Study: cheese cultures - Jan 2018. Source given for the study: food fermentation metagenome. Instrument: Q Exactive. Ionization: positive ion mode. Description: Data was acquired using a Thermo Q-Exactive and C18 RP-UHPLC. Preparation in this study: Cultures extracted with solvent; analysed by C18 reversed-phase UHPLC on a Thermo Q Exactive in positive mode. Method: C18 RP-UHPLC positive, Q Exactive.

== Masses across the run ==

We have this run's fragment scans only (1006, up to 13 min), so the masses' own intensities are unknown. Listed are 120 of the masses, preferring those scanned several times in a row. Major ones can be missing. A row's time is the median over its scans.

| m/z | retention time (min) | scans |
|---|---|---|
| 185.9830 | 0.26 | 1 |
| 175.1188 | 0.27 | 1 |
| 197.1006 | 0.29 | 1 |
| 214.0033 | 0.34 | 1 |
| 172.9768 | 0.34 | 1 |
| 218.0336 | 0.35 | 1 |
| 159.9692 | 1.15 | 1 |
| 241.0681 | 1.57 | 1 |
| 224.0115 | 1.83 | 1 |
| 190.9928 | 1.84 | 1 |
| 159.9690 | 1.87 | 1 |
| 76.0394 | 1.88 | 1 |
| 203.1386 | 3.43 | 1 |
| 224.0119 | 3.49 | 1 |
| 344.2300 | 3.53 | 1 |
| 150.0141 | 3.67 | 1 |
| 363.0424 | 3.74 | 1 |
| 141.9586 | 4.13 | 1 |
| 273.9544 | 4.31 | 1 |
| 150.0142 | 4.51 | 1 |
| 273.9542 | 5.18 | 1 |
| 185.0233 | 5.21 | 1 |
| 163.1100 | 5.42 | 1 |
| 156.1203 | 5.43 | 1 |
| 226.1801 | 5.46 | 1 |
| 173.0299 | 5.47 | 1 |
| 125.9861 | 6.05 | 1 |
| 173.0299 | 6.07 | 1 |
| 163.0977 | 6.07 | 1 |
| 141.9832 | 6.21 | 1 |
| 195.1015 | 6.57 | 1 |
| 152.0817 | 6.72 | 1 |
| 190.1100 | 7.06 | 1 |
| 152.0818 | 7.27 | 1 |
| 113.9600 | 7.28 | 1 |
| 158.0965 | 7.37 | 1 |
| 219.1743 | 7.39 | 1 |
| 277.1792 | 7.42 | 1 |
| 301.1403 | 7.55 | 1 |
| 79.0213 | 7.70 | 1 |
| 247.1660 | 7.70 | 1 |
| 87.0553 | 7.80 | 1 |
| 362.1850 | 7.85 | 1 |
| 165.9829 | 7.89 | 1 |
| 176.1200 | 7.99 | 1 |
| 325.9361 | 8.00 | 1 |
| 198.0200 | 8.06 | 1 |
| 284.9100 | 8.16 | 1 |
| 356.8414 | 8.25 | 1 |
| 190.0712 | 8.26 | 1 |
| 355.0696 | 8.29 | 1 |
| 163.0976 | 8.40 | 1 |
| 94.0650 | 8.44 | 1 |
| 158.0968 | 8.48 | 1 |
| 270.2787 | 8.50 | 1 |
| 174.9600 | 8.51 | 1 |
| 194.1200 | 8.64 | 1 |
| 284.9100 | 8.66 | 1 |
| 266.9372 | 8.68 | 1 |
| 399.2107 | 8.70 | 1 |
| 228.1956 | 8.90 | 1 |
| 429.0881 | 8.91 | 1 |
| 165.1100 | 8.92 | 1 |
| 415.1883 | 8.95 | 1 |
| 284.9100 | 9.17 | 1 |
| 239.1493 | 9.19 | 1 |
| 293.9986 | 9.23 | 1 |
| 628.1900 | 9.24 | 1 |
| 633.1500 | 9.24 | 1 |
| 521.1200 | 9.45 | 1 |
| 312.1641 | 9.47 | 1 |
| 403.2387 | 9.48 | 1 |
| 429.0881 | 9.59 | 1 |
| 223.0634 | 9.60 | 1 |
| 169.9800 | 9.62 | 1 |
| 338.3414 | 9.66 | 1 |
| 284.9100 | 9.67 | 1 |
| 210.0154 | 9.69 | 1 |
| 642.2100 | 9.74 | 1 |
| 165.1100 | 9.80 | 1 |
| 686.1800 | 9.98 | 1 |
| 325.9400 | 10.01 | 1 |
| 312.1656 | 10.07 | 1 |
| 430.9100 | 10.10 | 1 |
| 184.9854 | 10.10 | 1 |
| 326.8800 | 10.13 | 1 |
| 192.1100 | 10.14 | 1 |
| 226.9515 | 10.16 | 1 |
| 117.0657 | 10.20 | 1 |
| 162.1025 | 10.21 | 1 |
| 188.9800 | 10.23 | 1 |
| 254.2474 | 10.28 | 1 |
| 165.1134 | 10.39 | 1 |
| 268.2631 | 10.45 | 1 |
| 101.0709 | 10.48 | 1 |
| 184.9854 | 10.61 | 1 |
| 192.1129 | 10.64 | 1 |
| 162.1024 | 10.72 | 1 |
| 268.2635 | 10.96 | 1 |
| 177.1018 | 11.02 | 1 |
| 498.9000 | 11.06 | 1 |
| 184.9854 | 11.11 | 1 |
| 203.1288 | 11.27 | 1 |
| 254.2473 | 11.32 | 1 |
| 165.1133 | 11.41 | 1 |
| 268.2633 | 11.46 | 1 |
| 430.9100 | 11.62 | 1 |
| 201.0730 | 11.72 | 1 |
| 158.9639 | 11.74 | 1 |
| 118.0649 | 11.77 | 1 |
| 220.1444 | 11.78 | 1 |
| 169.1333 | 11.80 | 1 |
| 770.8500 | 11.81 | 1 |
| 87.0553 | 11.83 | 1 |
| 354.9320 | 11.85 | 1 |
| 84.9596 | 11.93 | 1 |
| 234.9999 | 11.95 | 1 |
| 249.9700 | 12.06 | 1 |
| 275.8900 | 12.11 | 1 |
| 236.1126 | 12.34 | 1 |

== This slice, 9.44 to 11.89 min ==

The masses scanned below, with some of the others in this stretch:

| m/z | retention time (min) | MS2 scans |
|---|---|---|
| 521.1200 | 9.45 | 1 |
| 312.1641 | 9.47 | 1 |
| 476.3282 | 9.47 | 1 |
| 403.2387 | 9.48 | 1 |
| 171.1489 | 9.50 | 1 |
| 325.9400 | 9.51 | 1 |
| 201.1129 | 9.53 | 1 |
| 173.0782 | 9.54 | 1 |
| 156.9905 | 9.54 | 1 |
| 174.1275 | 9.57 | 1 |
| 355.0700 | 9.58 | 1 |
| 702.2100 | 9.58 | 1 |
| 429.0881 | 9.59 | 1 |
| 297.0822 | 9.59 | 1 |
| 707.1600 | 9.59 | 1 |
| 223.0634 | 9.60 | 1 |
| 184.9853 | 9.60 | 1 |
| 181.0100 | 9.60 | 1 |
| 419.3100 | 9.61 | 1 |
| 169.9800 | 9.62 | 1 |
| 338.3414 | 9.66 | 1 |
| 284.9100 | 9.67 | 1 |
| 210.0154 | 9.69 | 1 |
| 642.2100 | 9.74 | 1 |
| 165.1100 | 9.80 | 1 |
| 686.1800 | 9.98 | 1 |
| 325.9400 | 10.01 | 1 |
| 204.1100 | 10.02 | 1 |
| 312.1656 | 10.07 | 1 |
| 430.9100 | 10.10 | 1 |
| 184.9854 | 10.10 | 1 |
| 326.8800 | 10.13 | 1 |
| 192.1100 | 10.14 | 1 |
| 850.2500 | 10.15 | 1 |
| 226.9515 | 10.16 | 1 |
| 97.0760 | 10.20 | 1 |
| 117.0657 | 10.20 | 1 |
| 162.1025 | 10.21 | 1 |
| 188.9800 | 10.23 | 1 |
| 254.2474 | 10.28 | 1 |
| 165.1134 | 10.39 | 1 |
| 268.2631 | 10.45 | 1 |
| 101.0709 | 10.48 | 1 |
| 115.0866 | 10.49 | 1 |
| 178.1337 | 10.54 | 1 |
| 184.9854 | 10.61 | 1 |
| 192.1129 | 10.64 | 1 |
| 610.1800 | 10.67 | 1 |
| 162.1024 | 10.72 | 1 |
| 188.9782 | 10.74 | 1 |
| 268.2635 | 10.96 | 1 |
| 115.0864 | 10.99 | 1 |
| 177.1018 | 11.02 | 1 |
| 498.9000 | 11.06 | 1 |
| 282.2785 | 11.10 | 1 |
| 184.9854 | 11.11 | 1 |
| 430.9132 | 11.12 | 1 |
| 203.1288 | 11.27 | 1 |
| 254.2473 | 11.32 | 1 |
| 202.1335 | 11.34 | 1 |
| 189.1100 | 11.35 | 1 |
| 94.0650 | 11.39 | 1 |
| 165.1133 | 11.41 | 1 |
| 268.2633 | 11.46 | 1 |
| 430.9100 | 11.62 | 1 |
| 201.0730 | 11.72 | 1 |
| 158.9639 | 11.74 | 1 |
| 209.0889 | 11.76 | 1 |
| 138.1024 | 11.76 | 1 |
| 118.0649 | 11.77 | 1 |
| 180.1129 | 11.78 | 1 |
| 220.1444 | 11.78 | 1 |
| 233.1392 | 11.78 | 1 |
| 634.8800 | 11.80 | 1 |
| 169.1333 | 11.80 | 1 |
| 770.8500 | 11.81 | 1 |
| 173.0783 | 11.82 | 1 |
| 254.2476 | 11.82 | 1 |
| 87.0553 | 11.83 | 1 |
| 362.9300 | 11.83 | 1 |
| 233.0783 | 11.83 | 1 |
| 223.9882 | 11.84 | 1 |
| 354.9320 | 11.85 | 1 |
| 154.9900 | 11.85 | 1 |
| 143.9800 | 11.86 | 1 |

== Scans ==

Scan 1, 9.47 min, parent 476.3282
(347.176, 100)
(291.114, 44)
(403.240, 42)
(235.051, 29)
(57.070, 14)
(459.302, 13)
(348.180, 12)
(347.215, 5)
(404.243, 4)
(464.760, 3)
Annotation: Tentatively bis(2,4-ditert-butylphenyl) hydrogen phosphite, CC(C)(C)c1ccc(OP(O)Oc2ccc(C(C)(C)C)cc2C(C)(C)C)c(C(C)(C)C)c1 (C28H43O3P, [M+NH4]+). Estimated probability 0.57. Likely class: Benzene and substituted derivatives.
Peaks: 57.070: C4H9+; 235.051: C12H12O3P+; 291.114: C16H20O3P+; 347.176: C20H28O3P+; 403.240: C24H36O3P+ (C4H11N lost); 459.302: C28H44O3P+ (NH3 lost)
Chance of each structure for C28H43O3P [M+NH4]+: bis(2,4-ditert-butylphenyl) hydrogen phosphite, CC(C)(C)c1ccc(OP(O)Oc2ccc(C(C)(C)C)cc2C(C)(C)C)c(C(C)(C)C)c1 57%; other 43%

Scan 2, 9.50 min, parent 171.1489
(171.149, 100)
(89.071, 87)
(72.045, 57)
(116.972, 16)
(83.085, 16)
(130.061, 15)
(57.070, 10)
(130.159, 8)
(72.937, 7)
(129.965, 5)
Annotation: Tentatively 3-Cyclohexyl-1,1-dimethylurea, CN(C)C(=O)NC1CCCCC1 (C9H18N2O, [M+H]+). Estimated probability 0.53.
Peaks: 57.070: C4H9+; 72.045: C3H6NO+ (C6H13N lost); 83.085: C6H11+ (C3H8N2O lost); 89.071: C3H9N2O+ (C6H10 lost); 171.149: C9H19N2O+ precursor
Chance of each structure for C9H18N2O [M+H]+: 3-Cyclohexyl-1,1-dimethylurea, CN(C)C(=O)NC1CCCCC1 53%; other 47%

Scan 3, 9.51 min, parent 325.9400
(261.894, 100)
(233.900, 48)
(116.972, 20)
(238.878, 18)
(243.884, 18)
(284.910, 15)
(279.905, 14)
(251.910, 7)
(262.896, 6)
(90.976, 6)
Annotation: Reads as inorganic or metal-containing ion. Estimated probability 0.80.

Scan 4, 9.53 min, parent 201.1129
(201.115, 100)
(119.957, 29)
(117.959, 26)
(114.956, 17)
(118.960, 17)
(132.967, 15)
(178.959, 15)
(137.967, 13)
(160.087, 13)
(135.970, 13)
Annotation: Reads as inorganic or metal-containing ion. Estimated probability 0.80.

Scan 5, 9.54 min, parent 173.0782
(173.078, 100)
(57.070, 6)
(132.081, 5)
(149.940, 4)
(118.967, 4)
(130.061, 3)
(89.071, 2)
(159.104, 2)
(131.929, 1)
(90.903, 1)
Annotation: Reads as inorganic or metal-containing ion. This scan alone may not settle the call. Estimated probability 0.78.

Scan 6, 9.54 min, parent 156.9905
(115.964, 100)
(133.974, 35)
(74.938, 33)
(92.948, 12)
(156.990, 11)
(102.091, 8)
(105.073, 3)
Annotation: Reads as inorganic or metal-containing ion. Estimated probability 0.80.

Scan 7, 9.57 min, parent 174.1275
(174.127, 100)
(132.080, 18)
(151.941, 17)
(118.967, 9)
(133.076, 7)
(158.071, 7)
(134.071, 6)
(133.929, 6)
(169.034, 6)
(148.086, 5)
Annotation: Tentatively 2,2,4-Trimethyl-1,2-dihydroquinoline, CC1=CC(C)(C)Nc2ccccc21 (C12H15N, [M+H]+).

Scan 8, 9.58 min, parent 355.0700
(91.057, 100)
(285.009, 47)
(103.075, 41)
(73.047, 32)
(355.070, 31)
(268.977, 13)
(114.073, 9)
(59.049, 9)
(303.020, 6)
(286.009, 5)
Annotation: Reads as siloxane background ion. Estimated probability 0.95.

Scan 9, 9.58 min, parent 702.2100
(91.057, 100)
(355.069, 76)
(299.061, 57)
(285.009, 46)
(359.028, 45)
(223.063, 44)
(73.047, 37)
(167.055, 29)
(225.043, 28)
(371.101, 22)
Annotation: Reads as siloxane background ion. Estimated probability 0.95.

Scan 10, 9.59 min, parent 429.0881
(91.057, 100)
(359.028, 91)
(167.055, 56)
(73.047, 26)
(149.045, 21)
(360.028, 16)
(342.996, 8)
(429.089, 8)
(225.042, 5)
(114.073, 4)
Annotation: Reads as siloxane background ion. Estimated probability 0.95.

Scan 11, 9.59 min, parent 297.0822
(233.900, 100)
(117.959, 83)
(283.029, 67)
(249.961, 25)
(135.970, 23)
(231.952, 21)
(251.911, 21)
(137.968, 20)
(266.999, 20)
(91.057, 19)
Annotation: Reads as metal adduct ion. This scan alone may not settle the call. Estimated probability 0.70.

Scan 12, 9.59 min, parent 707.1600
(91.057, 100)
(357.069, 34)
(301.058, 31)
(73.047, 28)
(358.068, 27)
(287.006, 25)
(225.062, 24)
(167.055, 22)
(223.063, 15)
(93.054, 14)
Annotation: Candidate ion formulas, none certain: C27H35N2O18S+, score 0.12.

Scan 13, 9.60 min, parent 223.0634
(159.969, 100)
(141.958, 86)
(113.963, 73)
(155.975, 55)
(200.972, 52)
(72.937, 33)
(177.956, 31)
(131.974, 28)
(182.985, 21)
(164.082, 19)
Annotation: Reads as inorganic or metal-containing ion. Estimated probability 0.80.

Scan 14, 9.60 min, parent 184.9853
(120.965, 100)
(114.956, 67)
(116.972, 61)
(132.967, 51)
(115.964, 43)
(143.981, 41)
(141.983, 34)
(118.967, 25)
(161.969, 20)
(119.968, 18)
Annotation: Reads as inorganic or metal-containing ion. Estimated probability 0.80.

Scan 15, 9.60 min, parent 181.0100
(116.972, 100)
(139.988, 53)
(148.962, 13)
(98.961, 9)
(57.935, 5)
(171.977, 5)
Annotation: Reads as inorganic or metal-containing ion. Estimated probability 0.80.

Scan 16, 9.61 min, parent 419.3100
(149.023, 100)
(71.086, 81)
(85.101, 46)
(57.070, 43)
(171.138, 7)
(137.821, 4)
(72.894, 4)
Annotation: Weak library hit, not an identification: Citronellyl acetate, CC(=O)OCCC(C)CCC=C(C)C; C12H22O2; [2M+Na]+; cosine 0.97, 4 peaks.

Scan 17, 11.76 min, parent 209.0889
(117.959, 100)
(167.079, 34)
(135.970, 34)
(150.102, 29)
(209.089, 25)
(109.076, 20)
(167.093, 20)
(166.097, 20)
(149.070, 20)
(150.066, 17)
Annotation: Losses from the precursor: C2H2O to 167.079.

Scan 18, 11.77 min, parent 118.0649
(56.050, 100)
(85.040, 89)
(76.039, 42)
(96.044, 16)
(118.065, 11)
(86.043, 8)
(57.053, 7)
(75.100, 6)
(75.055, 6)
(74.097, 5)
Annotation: Tentative composition C8H8N+.

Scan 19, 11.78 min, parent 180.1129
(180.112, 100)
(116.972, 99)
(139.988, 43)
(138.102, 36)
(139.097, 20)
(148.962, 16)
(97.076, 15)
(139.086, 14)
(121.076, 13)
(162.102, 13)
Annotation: Ion C9H14N3O+, likely [M+H]+ of C9H13N3O; structure open.

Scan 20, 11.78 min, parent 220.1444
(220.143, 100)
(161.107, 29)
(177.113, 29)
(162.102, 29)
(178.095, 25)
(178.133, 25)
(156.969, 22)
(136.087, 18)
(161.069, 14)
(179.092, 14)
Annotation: The ion is C12H18N3O+. This scan alone may not settle the call. Estimated probability 0.93.
Peaks: 136.087: C7H10N3+ (C5H8O lost); 161.107: C10H13N2+ (C2H5NO lost); 162.102: C9H12N3+ (C3H6O lost); 178.133: C10H16N3+ (C2H2O lost); 220.143: C12H18N3O+ precursor

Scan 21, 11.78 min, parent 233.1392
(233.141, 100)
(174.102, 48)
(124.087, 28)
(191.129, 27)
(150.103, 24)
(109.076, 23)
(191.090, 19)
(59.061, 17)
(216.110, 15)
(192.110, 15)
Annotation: Losses from the precursor: C2H2O to 191.129. Candidate ion formulas, none certain: C12H17N4O+, score 0.87. If right, neutral C12H16N4O, [M+H]+. If C12H17N4O+: assigned product ions: 191.129 C10H15N4+, 174.102 C10H12N3+, 150.103 C8H12N3+, 124.087 C6H10N3+, 109.076 C6H9N2+, 59.061 C2H7N2+.

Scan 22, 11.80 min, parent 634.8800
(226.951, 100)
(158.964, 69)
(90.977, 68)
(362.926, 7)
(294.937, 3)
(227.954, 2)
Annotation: Reads as salt cluster ion. Estimated probability 0.80.

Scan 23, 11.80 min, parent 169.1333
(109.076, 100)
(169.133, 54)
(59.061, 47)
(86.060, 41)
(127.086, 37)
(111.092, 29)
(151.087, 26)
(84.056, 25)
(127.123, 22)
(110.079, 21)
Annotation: Ion C9H17N2O+, likely [M+H]+ of C9H16N2O; structure open. Estimated probability 0.79.
Peaks: 59.061: C2H7N2+; 86.060: C4H8NO+ (C5H9N lost); 109.076: C6H9N2+ (C3H8O lost); 111.092: C6H11N2+ (C3H6O lost); 127.086: C6H11N2O+ (C3H6 lost); 127.123: C7H15N2+ (C2H2O lost); 169.133: C9H17N2O+ precursor

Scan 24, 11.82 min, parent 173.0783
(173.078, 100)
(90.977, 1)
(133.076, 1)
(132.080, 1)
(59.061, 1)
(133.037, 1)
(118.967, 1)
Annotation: Tentative composition C6H14NaO4+. This scan alone may not settle the call.

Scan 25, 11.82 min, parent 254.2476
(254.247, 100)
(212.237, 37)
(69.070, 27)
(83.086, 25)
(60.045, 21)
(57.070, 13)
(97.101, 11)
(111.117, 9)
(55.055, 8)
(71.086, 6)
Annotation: Ion C16H32NO+, likely [M+H]+ of C16H31NO; structure open. Estimated probability 0.81.
Peaks: 55.055: C4H7+; 57.070: C4H9+; 60.045: C2H6NO+; 69.070: C5H9+; 71.086: C5H11+; 83.086: C6H11+; 97.101: C7H13+; 111.117: C8H15+; 212.237: C14H30N+ (C2H2O lost); 254.247: C16H32NO+ precursor

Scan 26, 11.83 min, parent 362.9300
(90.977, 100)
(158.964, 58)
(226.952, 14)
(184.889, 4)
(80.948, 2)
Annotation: Reads as salt cluster ion. Estimated probability 0.97.

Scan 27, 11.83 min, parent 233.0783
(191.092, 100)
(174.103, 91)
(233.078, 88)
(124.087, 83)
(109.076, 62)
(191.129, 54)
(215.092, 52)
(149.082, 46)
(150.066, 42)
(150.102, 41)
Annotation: Unassigned.

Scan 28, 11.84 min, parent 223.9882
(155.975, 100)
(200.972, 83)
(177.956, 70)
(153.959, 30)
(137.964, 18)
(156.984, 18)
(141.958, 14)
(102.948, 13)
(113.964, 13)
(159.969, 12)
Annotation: Reads as inorganic or metal-containing ion. Estimated probability 0.80.

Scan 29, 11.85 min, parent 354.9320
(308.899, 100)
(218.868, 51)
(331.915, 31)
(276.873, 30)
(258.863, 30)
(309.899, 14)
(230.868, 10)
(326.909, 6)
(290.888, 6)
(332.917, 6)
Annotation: Reads as inorganic or metal-containing ion. Estimated probability 0.80.

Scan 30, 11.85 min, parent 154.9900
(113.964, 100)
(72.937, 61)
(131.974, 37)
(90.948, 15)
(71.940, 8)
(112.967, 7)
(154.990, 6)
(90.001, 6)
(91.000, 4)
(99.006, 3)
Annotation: Reads as inorganic or metal-containing ion. Estimated probability 0.80.

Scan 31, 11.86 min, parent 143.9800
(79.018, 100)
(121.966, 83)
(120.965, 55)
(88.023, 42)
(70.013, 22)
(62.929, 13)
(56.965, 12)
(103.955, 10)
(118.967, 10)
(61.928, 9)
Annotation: Reads as inorganic or metal-containing ion. Estimated probability 0.80.

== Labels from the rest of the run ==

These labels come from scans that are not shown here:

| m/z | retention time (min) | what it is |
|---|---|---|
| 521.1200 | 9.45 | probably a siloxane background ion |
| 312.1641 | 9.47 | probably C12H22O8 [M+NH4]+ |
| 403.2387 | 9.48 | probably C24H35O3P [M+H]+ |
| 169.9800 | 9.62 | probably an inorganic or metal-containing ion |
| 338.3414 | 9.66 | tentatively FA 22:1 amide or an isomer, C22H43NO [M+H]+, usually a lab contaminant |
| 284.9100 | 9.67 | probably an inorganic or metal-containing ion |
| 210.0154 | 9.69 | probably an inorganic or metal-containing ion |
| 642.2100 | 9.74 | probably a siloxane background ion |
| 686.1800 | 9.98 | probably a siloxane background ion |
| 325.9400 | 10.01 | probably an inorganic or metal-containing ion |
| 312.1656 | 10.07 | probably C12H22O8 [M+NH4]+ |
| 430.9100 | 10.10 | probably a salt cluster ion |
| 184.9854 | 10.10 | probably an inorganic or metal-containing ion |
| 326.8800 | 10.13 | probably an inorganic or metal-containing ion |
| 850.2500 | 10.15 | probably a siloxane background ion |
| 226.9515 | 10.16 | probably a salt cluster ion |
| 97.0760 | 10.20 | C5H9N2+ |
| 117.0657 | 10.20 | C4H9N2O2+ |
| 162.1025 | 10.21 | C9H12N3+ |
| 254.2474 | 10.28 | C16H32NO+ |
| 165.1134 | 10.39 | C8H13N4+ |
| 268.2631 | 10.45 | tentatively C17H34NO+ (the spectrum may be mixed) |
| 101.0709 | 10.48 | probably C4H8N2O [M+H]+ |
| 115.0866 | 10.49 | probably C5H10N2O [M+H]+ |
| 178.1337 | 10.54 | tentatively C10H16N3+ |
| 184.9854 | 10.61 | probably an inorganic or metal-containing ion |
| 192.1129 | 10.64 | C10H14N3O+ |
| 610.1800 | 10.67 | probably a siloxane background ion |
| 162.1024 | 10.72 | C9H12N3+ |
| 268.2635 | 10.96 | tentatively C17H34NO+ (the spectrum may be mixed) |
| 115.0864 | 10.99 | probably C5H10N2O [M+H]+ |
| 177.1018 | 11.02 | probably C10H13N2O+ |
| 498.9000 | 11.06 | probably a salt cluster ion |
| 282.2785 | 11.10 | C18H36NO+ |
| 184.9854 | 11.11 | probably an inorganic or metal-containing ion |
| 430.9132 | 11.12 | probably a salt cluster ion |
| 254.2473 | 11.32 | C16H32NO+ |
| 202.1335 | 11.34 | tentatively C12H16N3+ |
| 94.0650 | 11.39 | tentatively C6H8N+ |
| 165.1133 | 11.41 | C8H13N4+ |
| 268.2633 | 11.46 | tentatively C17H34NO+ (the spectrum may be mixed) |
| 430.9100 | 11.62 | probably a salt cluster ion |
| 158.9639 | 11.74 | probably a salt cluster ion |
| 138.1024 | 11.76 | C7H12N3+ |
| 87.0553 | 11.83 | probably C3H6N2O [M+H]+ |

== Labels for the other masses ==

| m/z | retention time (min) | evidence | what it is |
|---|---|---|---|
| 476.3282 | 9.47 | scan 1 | tentatively bis(2,4-ditert-butylphenyl) hydrogen phosphite, C28H43O3P [M+NH4]+, usually a lab contaminant |
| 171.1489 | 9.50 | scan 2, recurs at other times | tentatively 3-Cyclohexyl-1,1-dimethylurea, C9H18N2O [M+H]+ (perhaps background, or a peak's tail) |
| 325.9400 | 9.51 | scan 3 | probably an inorganic or metal-containing ion |
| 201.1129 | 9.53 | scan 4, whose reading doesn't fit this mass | unassigned |
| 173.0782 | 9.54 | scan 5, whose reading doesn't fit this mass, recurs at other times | unassigned (perhaps background, or a peak's tail) |
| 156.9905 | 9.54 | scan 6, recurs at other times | probably an inorganic or metal-containing ion (perhaps background, or a peak's tail) |
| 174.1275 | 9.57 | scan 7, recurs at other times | tentatively 2,2,4-Trimethyl-1,2-dihydroquinoline, C12H15N [M+H]+, usually a lab contaminant (perhaps background, or a peak's tail) |
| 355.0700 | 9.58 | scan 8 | probably a siloxane background ion |
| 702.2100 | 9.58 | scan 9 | probably a siloxane background ion |
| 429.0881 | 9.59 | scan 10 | probably a siloxane background ion |
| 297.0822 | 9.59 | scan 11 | probably a metal adduct ion |
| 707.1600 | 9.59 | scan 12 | unassigned |
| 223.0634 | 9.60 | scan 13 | probably an inorganic or metal-containing ion |
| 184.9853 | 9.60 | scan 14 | probably an inorganic or metal-containing ion |
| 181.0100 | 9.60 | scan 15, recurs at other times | probably an inorganic or metal-containing ion (perhaps background, or a peak's tail) |
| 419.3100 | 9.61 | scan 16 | unassigned |
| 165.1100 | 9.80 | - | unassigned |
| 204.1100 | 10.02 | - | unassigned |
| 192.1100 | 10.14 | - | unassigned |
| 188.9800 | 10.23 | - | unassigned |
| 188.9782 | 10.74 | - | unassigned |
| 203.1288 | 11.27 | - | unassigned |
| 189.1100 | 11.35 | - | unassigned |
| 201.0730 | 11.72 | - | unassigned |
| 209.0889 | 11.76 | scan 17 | unassigned |
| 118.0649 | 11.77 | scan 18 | tentatively C8H8N+ |
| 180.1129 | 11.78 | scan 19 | probably C9H13N3O [M+H]+ |
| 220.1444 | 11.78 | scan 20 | probably C12H18N3O+ |
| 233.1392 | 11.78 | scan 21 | unassigned |
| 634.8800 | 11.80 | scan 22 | probably a salt cluster ion |
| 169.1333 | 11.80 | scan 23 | probably C9H16N2O [M+H]+ |
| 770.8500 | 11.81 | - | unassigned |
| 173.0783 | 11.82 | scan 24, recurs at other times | tentatively C6H14NaO4+ (perhaps background, or a peak's tail) |
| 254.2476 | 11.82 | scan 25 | probably C16H31NO [M+H]+ |
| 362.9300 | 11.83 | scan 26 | probably a salt cluster ion |
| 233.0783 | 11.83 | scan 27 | unassigned |
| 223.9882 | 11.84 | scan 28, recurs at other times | probably an inorganic or metal-containing ion (perhaps background, or a peak's tail) |
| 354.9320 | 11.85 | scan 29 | probably an inorganic or metal-containing ion |
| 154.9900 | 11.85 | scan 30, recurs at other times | probably an inorganic or metal-containing ion (perhaps background, or a peak's tail) |
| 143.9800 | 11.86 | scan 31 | probably an inorganic or metal-containing ion |